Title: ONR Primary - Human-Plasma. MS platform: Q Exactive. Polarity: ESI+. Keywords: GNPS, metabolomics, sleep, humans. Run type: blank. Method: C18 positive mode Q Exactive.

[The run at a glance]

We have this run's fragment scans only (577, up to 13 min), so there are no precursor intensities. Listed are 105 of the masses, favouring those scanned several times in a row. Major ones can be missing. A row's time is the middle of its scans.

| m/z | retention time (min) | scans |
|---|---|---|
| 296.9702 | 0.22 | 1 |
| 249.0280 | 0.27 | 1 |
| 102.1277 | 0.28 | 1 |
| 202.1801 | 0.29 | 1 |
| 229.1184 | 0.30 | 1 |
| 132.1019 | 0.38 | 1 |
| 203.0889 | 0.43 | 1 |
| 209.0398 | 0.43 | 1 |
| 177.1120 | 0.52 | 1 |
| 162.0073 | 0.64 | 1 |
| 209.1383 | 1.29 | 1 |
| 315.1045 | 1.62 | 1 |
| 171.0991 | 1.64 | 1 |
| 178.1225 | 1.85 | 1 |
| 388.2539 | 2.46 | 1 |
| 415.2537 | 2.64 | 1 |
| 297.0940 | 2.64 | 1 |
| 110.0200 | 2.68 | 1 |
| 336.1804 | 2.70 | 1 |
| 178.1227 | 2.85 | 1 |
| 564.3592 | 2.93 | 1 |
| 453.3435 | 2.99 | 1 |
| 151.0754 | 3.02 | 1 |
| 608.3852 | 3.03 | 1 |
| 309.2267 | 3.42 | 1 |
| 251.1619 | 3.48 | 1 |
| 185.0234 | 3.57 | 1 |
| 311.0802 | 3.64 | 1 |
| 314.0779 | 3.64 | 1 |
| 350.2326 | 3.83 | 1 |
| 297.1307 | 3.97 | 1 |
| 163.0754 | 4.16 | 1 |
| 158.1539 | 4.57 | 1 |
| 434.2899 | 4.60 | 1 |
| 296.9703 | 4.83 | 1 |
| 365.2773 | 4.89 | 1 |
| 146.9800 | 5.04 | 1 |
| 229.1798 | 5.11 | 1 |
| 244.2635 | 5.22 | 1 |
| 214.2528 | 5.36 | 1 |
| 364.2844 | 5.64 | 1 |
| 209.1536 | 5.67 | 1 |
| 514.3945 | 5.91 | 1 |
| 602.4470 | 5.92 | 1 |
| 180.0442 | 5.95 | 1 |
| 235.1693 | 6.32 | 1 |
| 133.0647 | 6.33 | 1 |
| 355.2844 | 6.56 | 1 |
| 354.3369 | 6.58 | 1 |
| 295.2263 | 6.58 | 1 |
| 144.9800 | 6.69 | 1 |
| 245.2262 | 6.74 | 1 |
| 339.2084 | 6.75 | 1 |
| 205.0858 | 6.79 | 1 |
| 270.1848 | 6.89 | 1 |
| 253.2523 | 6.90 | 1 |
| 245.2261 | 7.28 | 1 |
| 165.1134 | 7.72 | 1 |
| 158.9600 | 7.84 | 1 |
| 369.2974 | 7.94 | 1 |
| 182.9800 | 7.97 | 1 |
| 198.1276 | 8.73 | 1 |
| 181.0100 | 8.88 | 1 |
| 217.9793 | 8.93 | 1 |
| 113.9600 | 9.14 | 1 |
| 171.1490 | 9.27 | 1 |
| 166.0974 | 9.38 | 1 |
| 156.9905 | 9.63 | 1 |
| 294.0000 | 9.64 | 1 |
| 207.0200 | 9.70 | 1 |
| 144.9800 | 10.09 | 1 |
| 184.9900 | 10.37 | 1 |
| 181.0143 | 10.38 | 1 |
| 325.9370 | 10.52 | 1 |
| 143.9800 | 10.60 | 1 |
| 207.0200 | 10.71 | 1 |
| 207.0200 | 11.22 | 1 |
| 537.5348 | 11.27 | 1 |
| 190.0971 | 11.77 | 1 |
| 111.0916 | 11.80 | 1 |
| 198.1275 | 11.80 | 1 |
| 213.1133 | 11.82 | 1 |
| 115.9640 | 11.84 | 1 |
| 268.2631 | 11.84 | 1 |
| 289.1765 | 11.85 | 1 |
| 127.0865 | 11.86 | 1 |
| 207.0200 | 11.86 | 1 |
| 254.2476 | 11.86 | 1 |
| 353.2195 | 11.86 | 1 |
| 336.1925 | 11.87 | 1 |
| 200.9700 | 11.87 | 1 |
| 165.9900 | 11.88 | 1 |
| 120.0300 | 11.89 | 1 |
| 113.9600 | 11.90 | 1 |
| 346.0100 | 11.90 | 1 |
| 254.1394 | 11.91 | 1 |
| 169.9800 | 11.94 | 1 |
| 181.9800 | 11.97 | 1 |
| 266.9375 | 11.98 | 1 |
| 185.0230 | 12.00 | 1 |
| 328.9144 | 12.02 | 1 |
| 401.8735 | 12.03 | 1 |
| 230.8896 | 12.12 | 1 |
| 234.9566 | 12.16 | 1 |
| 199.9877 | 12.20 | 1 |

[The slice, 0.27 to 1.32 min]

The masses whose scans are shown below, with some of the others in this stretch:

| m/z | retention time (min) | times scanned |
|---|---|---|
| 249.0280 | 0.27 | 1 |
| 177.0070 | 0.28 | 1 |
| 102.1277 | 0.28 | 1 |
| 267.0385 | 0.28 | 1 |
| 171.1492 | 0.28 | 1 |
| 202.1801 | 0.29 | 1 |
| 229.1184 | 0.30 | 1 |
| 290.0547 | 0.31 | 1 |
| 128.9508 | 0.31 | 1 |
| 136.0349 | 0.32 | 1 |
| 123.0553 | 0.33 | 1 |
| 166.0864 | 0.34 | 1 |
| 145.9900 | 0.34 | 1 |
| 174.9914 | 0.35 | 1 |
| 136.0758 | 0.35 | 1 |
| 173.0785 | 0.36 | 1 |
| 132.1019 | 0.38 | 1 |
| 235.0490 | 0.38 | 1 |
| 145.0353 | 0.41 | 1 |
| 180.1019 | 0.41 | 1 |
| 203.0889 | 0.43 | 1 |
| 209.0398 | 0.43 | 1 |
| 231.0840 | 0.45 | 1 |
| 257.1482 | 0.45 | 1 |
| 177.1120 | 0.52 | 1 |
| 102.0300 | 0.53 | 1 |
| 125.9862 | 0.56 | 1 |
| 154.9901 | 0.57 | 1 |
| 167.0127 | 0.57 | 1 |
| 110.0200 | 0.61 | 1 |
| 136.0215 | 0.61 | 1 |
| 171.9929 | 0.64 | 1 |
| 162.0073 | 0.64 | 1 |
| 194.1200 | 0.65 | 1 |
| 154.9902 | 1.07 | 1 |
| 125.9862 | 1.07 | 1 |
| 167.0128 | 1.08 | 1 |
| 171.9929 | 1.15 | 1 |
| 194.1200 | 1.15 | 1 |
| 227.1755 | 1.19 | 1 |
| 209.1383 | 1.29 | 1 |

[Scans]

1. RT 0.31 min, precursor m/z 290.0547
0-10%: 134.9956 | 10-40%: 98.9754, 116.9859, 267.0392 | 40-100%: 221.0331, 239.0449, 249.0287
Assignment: Reads as calcium adduct ion (CaC9H16NO7+). Estimated probability 0.70.

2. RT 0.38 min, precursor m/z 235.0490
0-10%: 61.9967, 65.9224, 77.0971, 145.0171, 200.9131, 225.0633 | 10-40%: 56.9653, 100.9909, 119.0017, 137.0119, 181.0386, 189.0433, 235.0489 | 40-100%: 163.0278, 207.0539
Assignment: Reads as metal adduct ion. Estimated probability 0.90.

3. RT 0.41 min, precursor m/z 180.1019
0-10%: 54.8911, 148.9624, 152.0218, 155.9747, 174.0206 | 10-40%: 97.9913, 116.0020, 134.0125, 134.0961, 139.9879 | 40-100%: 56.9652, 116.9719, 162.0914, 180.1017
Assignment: Ion formula C10H14NO2+; adduct and structure open. Some main peaks are unassigned, so the spectrum may be mixed.

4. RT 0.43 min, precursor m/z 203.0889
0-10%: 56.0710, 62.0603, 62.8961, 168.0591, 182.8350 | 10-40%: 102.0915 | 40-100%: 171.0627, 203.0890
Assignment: Best ion formula, uncertain: C7H16NaO5+. Estimated probability 0.78.
Assigned peaks:
  203.0890 = C7H16NaO5+ precursor
  171.0627 = C6H12NaO4+

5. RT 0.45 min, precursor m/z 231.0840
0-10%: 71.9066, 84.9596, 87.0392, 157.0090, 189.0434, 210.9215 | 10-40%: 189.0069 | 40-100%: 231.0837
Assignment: Best ion formula, uncertain: C8H16NaO6+. Another ion of the same compound would help confirm this.

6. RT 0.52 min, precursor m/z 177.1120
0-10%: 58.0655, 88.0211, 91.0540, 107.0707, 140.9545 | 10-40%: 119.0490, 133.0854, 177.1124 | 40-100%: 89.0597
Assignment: Ion formula C8H17O4+; adduct and structure open. Estimated probability 1.00.
Assigned peaks:
  177.1124 = C8H17O4+ precursor
  133.0854 = C6H13O3+
  89.0597 = C4H9O2+

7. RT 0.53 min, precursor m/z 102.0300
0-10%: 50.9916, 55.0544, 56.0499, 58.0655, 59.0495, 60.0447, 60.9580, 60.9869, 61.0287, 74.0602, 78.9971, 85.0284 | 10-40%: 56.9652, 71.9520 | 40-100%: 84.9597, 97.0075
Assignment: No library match. Formula: undetermined. Fragments with one fitting formula: 61.0287 C2H5O2+.

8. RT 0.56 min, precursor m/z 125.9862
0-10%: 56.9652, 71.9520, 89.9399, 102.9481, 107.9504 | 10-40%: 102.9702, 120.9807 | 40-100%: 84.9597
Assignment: Reads as calcium adduct ion (CaC3H4NO2+). Estimated probability 0.65.

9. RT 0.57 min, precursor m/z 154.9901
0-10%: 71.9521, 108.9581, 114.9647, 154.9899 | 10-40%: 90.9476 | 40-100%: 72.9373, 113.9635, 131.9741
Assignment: Reads as inorganic or metal-containing ion. Estimated probability 0.80.

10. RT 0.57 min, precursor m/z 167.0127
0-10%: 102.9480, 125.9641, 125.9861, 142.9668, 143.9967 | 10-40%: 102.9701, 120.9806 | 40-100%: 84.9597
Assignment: Reads as inorganic or metal-containing ion. Estimated probability 0.80.

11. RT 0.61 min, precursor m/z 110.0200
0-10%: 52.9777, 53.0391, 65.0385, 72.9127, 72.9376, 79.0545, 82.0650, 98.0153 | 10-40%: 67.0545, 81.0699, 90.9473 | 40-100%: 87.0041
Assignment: Reads as inorganic or metal-containing ion. This scan alone may not settle the call. Estimated probability 0.90.

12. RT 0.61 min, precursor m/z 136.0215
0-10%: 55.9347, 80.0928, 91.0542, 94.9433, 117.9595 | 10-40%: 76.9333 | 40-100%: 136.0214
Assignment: Reads as inorganic or metal-containing ion. Estimated probability 0.80.

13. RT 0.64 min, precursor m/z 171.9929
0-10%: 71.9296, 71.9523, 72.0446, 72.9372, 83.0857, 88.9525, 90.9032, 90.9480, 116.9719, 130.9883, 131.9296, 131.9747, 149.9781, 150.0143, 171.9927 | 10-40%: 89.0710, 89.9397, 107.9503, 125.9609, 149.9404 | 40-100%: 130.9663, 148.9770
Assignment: Reads as inorganic or metal-containing ion. Estimated probability 0.80.

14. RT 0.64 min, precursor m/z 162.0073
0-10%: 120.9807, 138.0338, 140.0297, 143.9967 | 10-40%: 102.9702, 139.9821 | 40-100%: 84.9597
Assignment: Reads as inorganic or metal-containing ion. Estimated probability 0.80.

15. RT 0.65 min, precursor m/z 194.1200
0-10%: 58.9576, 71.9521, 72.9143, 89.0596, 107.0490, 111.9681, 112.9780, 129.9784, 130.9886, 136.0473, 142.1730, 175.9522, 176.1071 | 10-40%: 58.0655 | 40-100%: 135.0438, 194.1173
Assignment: C11H16NO2+; most likely C11H15NO2 as [M+H]+. No structure assigned. Estimated probability 0.85.
Assigned peaks:
  194.1173 = C11H16NO2+ precursor
  176.1071 = C11H14NO+
  135.0438 = C8H7O2+
  107.0490 = C7H7O+
  58.0655 = C3H8N+
Ranked candidates for C11H15NO2 [M+H]+:
  Butyl 4-aminobenzoate, CCCCOC(=O)c1ccc(N)cc1: 17%
  pentyl pyridine-4-carboxylate, CCCCCOC(=O)c1ccncc1: 4%
  none of these: 79%

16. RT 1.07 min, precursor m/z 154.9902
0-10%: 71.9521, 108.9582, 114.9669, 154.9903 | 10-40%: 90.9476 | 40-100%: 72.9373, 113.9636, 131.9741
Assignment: Reads as inorganic or metal-containing ion. Estimated probability 0.80.

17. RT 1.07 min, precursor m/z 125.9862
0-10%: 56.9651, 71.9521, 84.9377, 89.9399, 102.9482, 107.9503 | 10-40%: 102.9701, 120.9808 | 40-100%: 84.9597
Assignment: Reads as calcium adduct ion (CaC3H4NO2+). Estimated probability 0.65.

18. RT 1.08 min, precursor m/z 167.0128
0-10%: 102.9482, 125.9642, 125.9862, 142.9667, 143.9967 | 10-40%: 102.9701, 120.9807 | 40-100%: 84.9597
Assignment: Reads as inorganic or metal-containing ion. Estimated probability 0.80.

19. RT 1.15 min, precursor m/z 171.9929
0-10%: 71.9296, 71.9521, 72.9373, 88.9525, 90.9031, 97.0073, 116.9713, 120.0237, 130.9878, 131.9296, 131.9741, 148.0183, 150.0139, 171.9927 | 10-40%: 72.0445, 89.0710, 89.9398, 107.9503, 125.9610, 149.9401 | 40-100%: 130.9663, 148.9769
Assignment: Reads as inorganic or metal-containing ion. Estimated probability 0.80.

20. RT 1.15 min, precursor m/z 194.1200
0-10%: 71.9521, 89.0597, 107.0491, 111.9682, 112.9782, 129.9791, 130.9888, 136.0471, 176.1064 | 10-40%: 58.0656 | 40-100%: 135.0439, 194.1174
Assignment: C11H16NO2+; most likely C11H15NO2 as [M+H]+. No structure assigned. Estimated probability 0.85.
Assigned peaks:
  194.1174 = C11H16NO2+ precursor
  135.0439 = C8H7O2+
  107.0491 = C7H7O+
  58.0656 = C3H8N+
Ranked candidates for C11H15NO2 [M+H]+:
  Butyl 4-aminobenzoate, CCCCOC(=O)c1ccc(N)cc1: 17%
  pentyl pyridine-4-carboxylate, CCCCCOC(=O)c1ccncc1: 4%
  none of these: 79%

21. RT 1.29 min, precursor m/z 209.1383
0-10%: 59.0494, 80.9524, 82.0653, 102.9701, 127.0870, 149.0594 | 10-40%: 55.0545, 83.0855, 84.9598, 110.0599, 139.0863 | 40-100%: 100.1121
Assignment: Ion formula C9H21O5+; adduct and structure open. Some main peaks are unassigned, so the spectrum may be mixed.

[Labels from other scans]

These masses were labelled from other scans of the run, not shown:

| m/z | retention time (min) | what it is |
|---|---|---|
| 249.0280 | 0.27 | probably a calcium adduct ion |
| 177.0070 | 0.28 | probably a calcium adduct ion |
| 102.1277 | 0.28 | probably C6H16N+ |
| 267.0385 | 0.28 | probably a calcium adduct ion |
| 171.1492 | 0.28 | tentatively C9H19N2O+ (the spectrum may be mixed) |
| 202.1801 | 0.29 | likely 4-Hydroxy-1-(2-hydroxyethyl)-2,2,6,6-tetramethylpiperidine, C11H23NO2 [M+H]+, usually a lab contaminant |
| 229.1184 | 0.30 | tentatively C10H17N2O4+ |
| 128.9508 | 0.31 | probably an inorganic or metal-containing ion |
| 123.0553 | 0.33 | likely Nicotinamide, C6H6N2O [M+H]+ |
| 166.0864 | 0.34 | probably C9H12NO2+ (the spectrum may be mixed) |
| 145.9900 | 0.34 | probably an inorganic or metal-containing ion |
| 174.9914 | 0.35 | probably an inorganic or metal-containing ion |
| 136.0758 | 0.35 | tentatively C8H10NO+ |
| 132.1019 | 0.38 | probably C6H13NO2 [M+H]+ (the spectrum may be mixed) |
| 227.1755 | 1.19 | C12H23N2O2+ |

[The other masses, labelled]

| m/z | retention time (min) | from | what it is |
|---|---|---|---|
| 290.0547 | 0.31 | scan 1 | probably a calcium adduct ion |
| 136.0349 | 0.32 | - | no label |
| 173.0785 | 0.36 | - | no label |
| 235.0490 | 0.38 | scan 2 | probably a metal adduct ion |
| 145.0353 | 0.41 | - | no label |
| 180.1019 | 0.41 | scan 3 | probably C10H14NO2+ (the spectrum may be mixed) |
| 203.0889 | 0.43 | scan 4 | tentatively C7H16NaO5+ |
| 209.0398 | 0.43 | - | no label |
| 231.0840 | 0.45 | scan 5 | tentatively C8H16NaO6+ |
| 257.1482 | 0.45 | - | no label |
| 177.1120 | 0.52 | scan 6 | C8H17O4+ |
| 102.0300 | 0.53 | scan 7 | no label |
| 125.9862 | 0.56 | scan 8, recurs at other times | probably a calcium adduct ion (perhaps background, or a peak's tail) |
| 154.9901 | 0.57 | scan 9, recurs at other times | probably an inorganic or metal-containing ion (perhaps background, or a peak's tail) |
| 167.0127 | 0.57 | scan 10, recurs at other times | probably an inorganic or metal-containing ion (perhaps background, or a peak's tail) |
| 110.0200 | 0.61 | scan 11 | probably an inorganic or metal-containing ion |
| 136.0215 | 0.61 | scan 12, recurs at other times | probably an inorganic or metal-containing ion (perhaps background, or a peak's tail) |
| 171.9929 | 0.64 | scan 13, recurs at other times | probably an inorganic or metal-containing ion (perhaps background, or a peak's tail) |
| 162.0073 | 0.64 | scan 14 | probably an inorganic or metal-containing ion |
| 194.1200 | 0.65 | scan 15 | probably C11H15NO2 [M+H]+ |
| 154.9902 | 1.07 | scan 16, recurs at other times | probably an inorganic or metal-containing ion (perhaps background, or a peak's tail) |
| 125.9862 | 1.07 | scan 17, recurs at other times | probably a calcium adduct ion (perhaps background, or a peak's tail) |
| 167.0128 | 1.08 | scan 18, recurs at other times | probably an inorganic or metal-containing ion (perhaps background, or a peak's tail) |
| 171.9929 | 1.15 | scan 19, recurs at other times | probably an inorganic or metal-containing ion (perhaps background, or a peak's tail) |
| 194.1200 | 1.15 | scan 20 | probably C11H15NO2 [M+H]+ |
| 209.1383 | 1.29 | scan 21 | probably C9H21O5+ (the spectrum may be mixed) |